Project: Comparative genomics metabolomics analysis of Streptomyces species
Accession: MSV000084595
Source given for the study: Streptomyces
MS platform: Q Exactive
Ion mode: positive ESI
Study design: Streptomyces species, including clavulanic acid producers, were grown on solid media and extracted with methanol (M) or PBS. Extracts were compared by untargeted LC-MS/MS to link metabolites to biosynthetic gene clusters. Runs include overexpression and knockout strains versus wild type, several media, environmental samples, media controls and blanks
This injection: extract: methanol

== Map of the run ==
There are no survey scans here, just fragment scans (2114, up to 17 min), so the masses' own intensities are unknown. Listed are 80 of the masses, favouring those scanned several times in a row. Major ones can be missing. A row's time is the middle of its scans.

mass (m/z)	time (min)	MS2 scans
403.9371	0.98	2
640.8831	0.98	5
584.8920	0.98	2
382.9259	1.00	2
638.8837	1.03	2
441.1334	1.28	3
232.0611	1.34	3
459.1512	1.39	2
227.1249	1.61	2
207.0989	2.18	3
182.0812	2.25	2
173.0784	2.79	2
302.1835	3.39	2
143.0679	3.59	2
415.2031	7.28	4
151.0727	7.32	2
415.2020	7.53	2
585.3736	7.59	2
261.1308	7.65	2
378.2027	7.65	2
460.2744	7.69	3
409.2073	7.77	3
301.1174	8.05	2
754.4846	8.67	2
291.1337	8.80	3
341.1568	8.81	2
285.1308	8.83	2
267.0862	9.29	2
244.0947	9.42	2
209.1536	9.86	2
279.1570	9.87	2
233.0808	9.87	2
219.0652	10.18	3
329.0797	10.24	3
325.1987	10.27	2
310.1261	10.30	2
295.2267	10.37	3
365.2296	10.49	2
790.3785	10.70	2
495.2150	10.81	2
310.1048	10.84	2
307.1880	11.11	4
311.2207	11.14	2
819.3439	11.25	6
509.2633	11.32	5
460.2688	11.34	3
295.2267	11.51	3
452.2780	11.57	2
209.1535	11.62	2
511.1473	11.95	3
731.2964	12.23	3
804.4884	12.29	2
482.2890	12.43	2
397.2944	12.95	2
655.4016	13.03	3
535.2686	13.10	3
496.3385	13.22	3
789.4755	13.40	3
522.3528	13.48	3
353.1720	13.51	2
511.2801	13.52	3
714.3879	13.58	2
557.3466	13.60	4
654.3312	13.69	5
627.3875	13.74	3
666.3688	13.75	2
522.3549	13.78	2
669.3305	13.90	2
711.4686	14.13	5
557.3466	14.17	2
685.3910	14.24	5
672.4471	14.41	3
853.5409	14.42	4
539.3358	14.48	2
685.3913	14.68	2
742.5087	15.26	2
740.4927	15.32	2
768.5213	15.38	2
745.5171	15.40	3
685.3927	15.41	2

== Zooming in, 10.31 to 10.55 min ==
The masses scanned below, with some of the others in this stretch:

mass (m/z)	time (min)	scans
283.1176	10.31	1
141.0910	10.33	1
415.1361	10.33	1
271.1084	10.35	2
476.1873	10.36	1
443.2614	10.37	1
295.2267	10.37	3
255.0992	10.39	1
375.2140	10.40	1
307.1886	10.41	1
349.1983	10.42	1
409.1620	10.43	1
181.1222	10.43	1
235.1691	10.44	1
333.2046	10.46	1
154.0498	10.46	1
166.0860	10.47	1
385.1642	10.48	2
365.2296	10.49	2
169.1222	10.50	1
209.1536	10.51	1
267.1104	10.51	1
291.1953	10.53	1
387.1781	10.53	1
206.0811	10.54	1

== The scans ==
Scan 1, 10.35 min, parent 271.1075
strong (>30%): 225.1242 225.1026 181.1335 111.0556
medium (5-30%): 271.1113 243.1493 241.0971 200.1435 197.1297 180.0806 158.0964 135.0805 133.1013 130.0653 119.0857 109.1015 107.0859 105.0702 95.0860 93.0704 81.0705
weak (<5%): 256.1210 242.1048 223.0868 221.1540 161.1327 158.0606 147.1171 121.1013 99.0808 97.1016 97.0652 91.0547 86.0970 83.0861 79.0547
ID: Mass differences fit CH2O to 241.0971, CH2O2 to 225.1026. Small ions: 158.0964 C11H12N+, 135.0805 C9H11O+, 133.1013 C10H13+, 130.0653 C9H8N+, 119.0857 C9H11+, 111.0556 C5H7N2O+, 109.1015 C8H13+, 107.0859 C8H11+, 105.0702 C8H9+, 95.0860 C7H11+, 93.0704 C7H9+, 81.0705 C6H9+. No confident formula. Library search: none.

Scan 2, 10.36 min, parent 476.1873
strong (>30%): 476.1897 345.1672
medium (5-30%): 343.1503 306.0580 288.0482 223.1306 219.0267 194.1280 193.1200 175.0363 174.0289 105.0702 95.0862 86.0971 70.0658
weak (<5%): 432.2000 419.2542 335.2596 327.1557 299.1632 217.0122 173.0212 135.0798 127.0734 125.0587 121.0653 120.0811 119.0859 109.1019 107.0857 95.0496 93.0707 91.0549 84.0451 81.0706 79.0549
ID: Likely formula C22H31NO9 ([M+Na]+, ion C22H31NNaO9+).
Peaks:
70.0658 C4H8N+
81.0706 C6H9+
84.0451 C4H6NO+
86.0971 C5H12N+
91.0549 C7H7+
93.0707 C7H9+
95.0496 C6H7O+
95.0862 C7H11+
105.0702 C8H9+
120.0811 C8H10N+
127.0734 C5H12NaO2+
135.0798 C9H11O+
174.0289 C8H7NaO3+•
175.0363 C8H8NaO3+
193.1200 C10H18NaO2+
219.0267 C9H8NaO5+
223.1306 C11H20NaO3+
288.0482 C12H11NNaO6+ (loss of C10H20O3)
299.1632 C17H24NaO3+ (loss of C5H7NO6)
345.1672 C18H26NaO5+ (loss of C4H5NO4)
432.2000 C21H31NNaO7+ (loss of CO2)
476.1897 C22H31NNaO9+ (precursor)

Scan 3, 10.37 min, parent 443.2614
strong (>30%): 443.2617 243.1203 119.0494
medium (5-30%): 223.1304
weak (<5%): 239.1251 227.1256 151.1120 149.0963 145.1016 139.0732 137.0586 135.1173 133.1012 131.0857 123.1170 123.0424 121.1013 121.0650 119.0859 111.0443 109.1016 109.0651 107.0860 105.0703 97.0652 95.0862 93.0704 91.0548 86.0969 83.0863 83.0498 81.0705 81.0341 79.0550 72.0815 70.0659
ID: Small ions: 133.1012 C10H13+, 109.1016 C8H13+, 109.0651 C7H9O+, 107.0860 C8H11+, 105.0703 C8H9+, 95.0862 C7H11+, 93.0704 C7H9+, 91.0548 C7H7+, 81.0705 C6H9+. Ranked ion formulas (unconfirmed): C21H40NaO8+ 0.23. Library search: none.

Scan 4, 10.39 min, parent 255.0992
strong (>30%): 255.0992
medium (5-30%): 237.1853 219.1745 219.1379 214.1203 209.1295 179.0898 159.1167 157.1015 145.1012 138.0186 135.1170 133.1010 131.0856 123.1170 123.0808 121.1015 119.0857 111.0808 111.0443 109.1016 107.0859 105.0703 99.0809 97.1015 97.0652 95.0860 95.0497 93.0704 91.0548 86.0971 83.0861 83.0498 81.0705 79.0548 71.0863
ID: Small ions: 159.1167 C12H15+, 157.1015 C12H13+, 145.1012 C11H13+, 135.1170 C10H15+, 133.1010 C10H13+, 131.0856 C10H11+, 123.0808 C8H11O+, 121.1015 C9H13+, 119.0857 C9H11+, 111.0808 C7H11O+, 111.0443 C6H7O2+, 109.1016 C8H13+, 107.0859 C8H11+, 105.0703 C8H9+, 99.0809 C6H11O+, 97.1015 C7H13+, 97.0652 C6H9O+, 95.0860 C7H11+, 95.0497 C6H7O+, 93.0704 C7H9+, 91.0548 C7H7+, 86.0971 C5H12N+, 83.0861 C6H11+, 83.0498 C5H7O+, 81.0705 C6H9+, 79.0548 C6H7+. Commonly read as 91.0548 (benzyl or tropylium), 86.0971 (leucine or isoleucine immonium), though other structures fit. No confident formula. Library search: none.

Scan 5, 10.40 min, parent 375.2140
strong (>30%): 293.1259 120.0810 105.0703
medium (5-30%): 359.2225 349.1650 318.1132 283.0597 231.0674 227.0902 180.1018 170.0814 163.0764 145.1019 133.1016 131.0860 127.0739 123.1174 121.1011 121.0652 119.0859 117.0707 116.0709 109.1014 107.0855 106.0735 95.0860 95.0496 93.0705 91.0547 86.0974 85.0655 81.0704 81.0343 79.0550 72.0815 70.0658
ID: Small ions: 170.0814 C8H12NO3+, 145.1019 C11H13+, 133.1016 C10H13+, 131.0860 C10H11+, 123.1174 C9H15+, 121.1011 C9H13+, 121.0652 C8H9O+, 120.0810 C8H10N+, 119.0859 C9H11+, 117.0707 C9H9+, 116.0709 C5H10NO2+, 109.1014 C8H13+, 107.0855 C8H11+, 105.0703 C8H9+, 95.0860 C7H11+, 95.0496 C6H7O+, 93.0705 C7H9+, 91.0547 C7H7+, 85.0655 C5H9O+, 81.0704 C6H9+, 79.0550 C6H7+, 72.0815 C4H10N+, 70.0658 C4H8N+. Commonly read as 120.0810 (phenylalanine immonium), though other structures fit. No confident formula. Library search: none.

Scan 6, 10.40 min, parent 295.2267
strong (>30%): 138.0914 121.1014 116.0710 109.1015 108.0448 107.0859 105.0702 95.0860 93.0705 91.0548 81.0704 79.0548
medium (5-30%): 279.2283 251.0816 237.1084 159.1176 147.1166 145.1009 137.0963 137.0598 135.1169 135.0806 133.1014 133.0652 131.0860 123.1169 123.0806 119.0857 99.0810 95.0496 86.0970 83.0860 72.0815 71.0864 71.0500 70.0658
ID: Small ions: 147.1166 C11H15+, 137.0963 C9H13O+, 135.1169 C10H15+, 135.0806 C9H11O+, 133.1014 C10H13+, 123.1169 C9H15+, 123.0806 C8H11O+, 121.1014 C9H13+, 119.0857 C9H11+, 109.1015 C8H13+, 107.0859 C8H11+, 105.0702 C8H9+, 99.0810 C6H11O+, 95.0860 C7H11+, 95.0496 C6H7O+, 93.0705 C7H9+, 91.0548 C7H7+, 86.0970 C5H12N+, 83.0860 C6H11+, 81.0704 C6H9+, 79.0548 C6H7+, 70.0658 C4H8N+. Commonly read as 91.0548 (benzyl or tropylium), 86.0970 (leucine or isoleucine immonium), 70.0658 (proline immonium), though other structures fit. No confident formula. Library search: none.

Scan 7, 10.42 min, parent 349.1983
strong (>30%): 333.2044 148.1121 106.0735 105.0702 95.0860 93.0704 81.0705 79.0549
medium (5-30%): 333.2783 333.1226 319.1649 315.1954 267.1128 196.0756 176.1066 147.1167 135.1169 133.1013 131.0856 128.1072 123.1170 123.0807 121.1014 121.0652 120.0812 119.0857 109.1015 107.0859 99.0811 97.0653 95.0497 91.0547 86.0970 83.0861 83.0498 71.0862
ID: Small ions: 148.1121 C10H14N+, 147.1167 C11H15+, 135.1169 C10H15+, 133.1013 C10H13+, 131.0856 C10H11+, 128.1072 C7H14NO+, 123.1170 C9H15+, 123.0807 C8H11O+, 121.1014 C9H13+, 121.0652 C8H9O+, 120.0812 C8H10N+, 119.0857 C9H11+, 109.1015 C8H13+, 107.0859 C8H11+, 105.0702 C8H9+, 99.0811 C6H11O+, 97.0653 C6H9O+, 95.0860 C7H11+, 95.0497 C6H7O+, 93.0704 C7H9+, 91.0547 C7H7+, 86.0970 C5H12N+, 83.0861 C6H11+, 83.0498 C5H7O+, 81.0705 C6H9+, 79.0549 C6H7+, 71.0862 C5H11+. Commonly read as 91.0547 (benzyl or tropylium), 86.0970 (leucine or isoleucine immonium), though other structures fit. No confident formula. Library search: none.

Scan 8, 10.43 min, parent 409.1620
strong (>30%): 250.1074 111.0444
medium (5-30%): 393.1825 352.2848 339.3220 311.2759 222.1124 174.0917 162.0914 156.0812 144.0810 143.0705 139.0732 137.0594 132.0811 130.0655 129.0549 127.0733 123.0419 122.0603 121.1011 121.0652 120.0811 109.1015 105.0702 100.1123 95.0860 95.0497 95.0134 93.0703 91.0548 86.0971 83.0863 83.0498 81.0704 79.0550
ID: Small ions: 156.0812 C11H10N+, 144.0810 C10H10N+, 143.0705 C7H11O3+, 132.0811 C9H10N+, 130.0655 C9H8N+, 129.0549 C6H9O3+, 122.0603 C7H8NO+, 121.1011 C9H13+, 121.0652 C8H9O+, 120.0811 C8H10N+, 111.0444 C6H7O2+, 109.1015 C8H13+, 105.0702 C8H9+, 100.1123 C6H14N+, 95.0860 C7H11+, 95.0497 C6H7O+, 95.0134 C5H3O2+, 93.0703 C7H9+, 91.0548 C7H7+, 86.0971 C5H12N+, 83.0863 C6H11+, 83.0498 C5H7O+, 81.0704 C6H9+, 79.0550 C6H7+. Commonly read as 120.0811 (phenylalanine immonium), though other structures fit. No confident formula. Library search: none.

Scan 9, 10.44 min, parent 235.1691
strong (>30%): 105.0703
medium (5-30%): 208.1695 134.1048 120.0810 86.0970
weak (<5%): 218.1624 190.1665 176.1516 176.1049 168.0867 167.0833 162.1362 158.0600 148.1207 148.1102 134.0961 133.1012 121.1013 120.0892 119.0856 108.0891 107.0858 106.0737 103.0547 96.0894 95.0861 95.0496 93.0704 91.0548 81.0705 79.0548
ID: Small ions: 105.0703 C8H9+, 86.0970 C5H12N+. Commonly read as 86.0970 (leucine or isoleucine immonium), though other structures fit. No confident formula. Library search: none.

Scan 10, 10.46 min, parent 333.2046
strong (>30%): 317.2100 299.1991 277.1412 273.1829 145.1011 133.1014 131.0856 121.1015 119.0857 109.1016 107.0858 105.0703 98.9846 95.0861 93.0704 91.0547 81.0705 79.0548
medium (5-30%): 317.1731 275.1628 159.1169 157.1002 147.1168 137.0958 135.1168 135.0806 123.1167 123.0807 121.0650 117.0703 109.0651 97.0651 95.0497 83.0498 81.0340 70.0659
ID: Small ions: 159.1169 C12H15+, 147.1168 C11H15+, 145.1011 C11H13+, 135.1168 C10H15+, 135.0806 C9H11O+, 133.1014 C10H13+, 131.0856 C10H11+, 123.1167 C9H15+, 123.0807 C8H11O+, 121.1015 C9H13+, 121.0650 C8H9O+, 119.0857 C9H11+, 117.0703 C9H9+, 109.1016 C8H13+, 109.0651 C7H9O+, 107.0858 C8H11+, 105.0703 C8H9+, 97.0651 C6H9O+, 95.0861 C7H11+, 95.0497 C6H7O+, 93.0704 C7H9+, 91.0547 C7H7+, 83.0498 C5H7O+, 81.0705 C6H9+, 81.0340 C5H5O+, 79.0548 C6H7+. Commonly read as 91.0547 (benzyl or tropylium), though other structures fit. No confident formula. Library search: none.

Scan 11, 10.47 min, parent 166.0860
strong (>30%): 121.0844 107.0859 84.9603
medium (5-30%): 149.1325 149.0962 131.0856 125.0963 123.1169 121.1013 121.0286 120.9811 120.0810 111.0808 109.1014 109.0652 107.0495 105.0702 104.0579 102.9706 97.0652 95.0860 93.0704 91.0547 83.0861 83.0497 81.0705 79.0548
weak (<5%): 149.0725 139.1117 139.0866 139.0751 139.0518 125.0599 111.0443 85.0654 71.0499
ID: Likely formula C9H11NO2 ([M+H]+, ion C9H12NO2+). Some main peaks are unassigned, so the spectrum may be mixed.

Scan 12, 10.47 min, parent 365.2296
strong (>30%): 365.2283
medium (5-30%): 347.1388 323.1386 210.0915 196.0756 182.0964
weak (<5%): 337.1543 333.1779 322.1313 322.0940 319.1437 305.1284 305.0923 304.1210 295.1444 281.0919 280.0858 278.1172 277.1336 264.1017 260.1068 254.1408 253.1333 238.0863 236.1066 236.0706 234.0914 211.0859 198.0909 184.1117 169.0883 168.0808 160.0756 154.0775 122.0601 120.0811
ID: Small ions: 160.0756 C10H10NO+, 122.0601 C7H8NO+. No confident formula. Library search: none.

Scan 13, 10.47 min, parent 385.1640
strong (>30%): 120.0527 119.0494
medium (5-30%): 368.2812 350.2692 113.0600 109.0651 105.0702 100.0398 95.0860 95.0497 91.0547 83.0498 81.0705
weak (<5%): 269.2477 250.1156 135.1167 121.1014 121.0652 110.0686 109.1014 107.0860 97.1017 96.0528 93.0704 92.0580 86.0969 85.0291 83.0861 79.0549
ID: Likely formula C22H24O6 ([M+H]+, ion C22H25O6+).
Peaks:
81.0705 C6H9+
83.0498 C5H7O+
83.0861 C6H11+
91.0547 C7H7+
95.0497 C6H7O+
95.0860 C7H11+
105.0702 C8H9+
109.0651 C7H9O+
113.0600 C6H9O2+
119.0494 C8H7O+

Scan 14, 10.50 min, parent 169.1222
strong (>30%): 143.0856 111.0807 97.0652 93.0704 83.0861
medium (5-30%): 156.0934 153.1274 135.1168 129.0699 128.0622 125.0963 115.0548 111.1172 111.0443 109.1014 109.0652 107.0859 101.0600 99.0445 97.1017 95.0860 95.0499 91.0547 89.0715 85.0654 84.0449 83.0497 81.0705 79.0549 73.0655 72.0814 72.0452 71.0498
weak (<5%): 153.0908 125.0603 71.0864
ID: Likely formula C10H16O2 ([M+H]+, ion C10H17O2+).
Peaks:
71.0498 C4H7O+ (loss of C6H10O)
71.0864 C5H11+ (loss of C5H6O2)
73.0655 C4H9O+ (loss of C6H8O)
79.0549 C6H7+ (loss of C4H10O2)
81.0705 C6H9+ (loss of C4H8O2)
83.0497 C5H7O+ (loss of C5H10O)
83.0861 C6H11+ (loss of C4H6O2)
85.0654 C5H9O+ (loss of C5H8O)
91.0547 C7H7+
93.0704 C7H9+ (loss of C3H8O2)
95.0499 C6H7O+ (loss of C4H10O)
95.0860 C7H11+ (loss of C3H6O2)
97.0652 C6H9O+ (loss of C4H8O)
97.1017 C7H13+ (loss of C3H4O2)
99.0445 C5H7O2+ (loss of C5H10)
101.0600 C5H9O2+ (loss of C5H8)
107.0859 C8H11+ (loss of C2H6O2)
109.0652 C7H9O+ (loss of C3H8O)
109.1014 C8H13+ (loss of C2H4O2)
111.0443 C6H7O2+ (loss of C4H10)
111.0807 C7H11O+ (loss of C3H6O)
111.1172 C8H15+ (loss of C2H2O2)
125.0603 C7H9O2+ (loss of C3H8)
125.0963 C8H13O+ (loss of C2H4O)
153.0908 C9H13O2+ (loss of CH4)

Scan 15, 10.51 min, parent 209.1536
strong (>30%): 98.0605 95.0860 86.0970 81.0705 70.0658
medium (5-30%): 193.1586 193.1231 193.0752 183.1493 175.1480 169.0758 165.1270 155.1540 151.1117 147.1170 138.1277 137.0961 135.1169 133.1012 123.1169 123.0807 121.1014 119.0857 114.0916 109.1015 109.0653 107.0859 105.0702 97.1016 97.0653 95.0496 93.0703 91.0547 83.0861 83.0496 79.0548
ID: Small ions: 151.1117 C10H15O+, 147.1170 C11H15+, 138.1277 C9H16N+, 137.0961 C9H13O+, 135.1169 C10H15+, 133.1012 C10H13+, 123.1169 C9H15+, 123.0807 C8H11O+, 121.1014 C9H13+, 119.0857 C9H11+, 109.1015 C8H13+, 109.0653 C7H9O+, 107.0859 C8H11+, 105.0702 C8H9+, 97.1016 C7H13+, 97.0653 C6H9O+, 95.0860 C7H11+, 95.0496 C6H7O+, 93.0703 C7H9+, 91.0547 C7H7+, 86.0970 C5H12N+, 83.0861 C6H11+, 83.0496 C5H7O+, 81.0705 C6H9+, 79.0548 C6H7+. Commonly read as 91.0547 (benzyl or tropylium), 86.0970 (leucine or isoleucine immonium), though other structures fit. No confident formula. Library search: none.

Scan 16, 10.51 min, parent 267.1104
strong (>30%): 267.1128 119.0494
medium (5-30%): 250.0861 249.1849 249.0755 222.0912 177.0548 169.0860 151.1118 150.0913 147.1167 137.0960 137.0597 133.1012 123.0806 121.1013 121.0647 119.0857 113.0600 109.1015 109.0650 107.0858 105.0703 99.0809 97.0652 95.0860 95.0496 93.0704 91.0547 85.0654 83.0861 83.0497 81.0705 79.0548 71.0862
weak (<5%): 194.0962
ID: Likely formula C16H14N2O2 ([M+H]+, ion C16H15N2O2+).
Peaks:
79.0548 C6H7+ (loss of C10H8N2O2)
81.0705 C6H9+ (loss of C10H6N2O2)
83.0497 C5H7O+ (loss of C11H8N2O)
85.0654 C5H9O+ (loss of C11H6N2O)
91.0547 C7H7+ (loss of C9H8N2O2)
93.0704 C7H9+ (loss of C9H6N2O2)
95.0496 C6H7O+ (loss of C10H8N2O)
97.0652 C6H9O+ (loss of C10H6N2O)
105.0703 C8H9+ (loss of C8H6N2O2)
107.0858 C8H11+ (loss of C8H4N2O2)
109.0650 C7H9O+ (loss of C9H6N2O)
113.0600 C6H9O2+ (loss of C10H6N2)
119.0494 C8H7O+ (loss of C8H8N2O)
119.0857 C9H11+ (loss of C7H4N2O2)
121.0647 C8H9O+ (loss of C8H6N2O)
123.0806 C8H11O+ (loss of C8H4N2O)
137.0597 C8H9O2+ (loss of C8H6N2)
194.0962 C14H12N+ (loss of C2H3NO2)
222.0912 C15H12NO+ (loss of CH3NO)
250.0861 C16H12NO2+ (loss of NH3)
267.1128 C16H15N2O2+ (precursor)

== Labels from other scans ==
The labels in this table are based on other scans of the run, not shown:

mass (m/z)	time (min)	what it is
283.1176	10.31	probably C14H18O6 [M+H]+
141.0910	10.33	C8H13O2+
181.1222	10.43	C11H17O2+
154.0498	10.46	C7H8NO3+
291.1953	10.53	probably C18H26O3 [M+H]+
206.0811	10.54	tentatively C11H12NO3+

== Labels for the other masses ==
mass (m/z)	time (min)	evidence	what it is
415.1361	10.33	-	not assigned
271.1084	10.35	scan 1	not assigned
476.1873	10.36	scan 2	probably C22H31NO9 [M+Na]+
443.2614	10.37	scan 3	not assigned
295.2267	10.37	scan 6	not assigned
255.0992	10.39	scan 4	not assigned
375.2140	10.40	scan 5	not assigned
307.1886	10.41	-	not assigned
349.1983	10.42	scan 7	not assigned
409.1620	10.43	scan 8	not assigned
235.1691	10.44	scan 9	not assigned
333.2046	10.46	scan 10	not assigned
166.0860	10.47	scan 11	probably C9H11NO2 [M+H]+ (the spectrum may be mixed)
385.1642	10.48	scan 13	probably C22H24O6 [M+H]+
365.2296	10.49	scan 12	not assigned
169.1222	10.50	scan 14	probably C10H16O2 [M+H]+
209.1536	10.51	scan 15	not assigned
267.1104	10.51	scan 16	probably C16H14N2O2 [M+H]+
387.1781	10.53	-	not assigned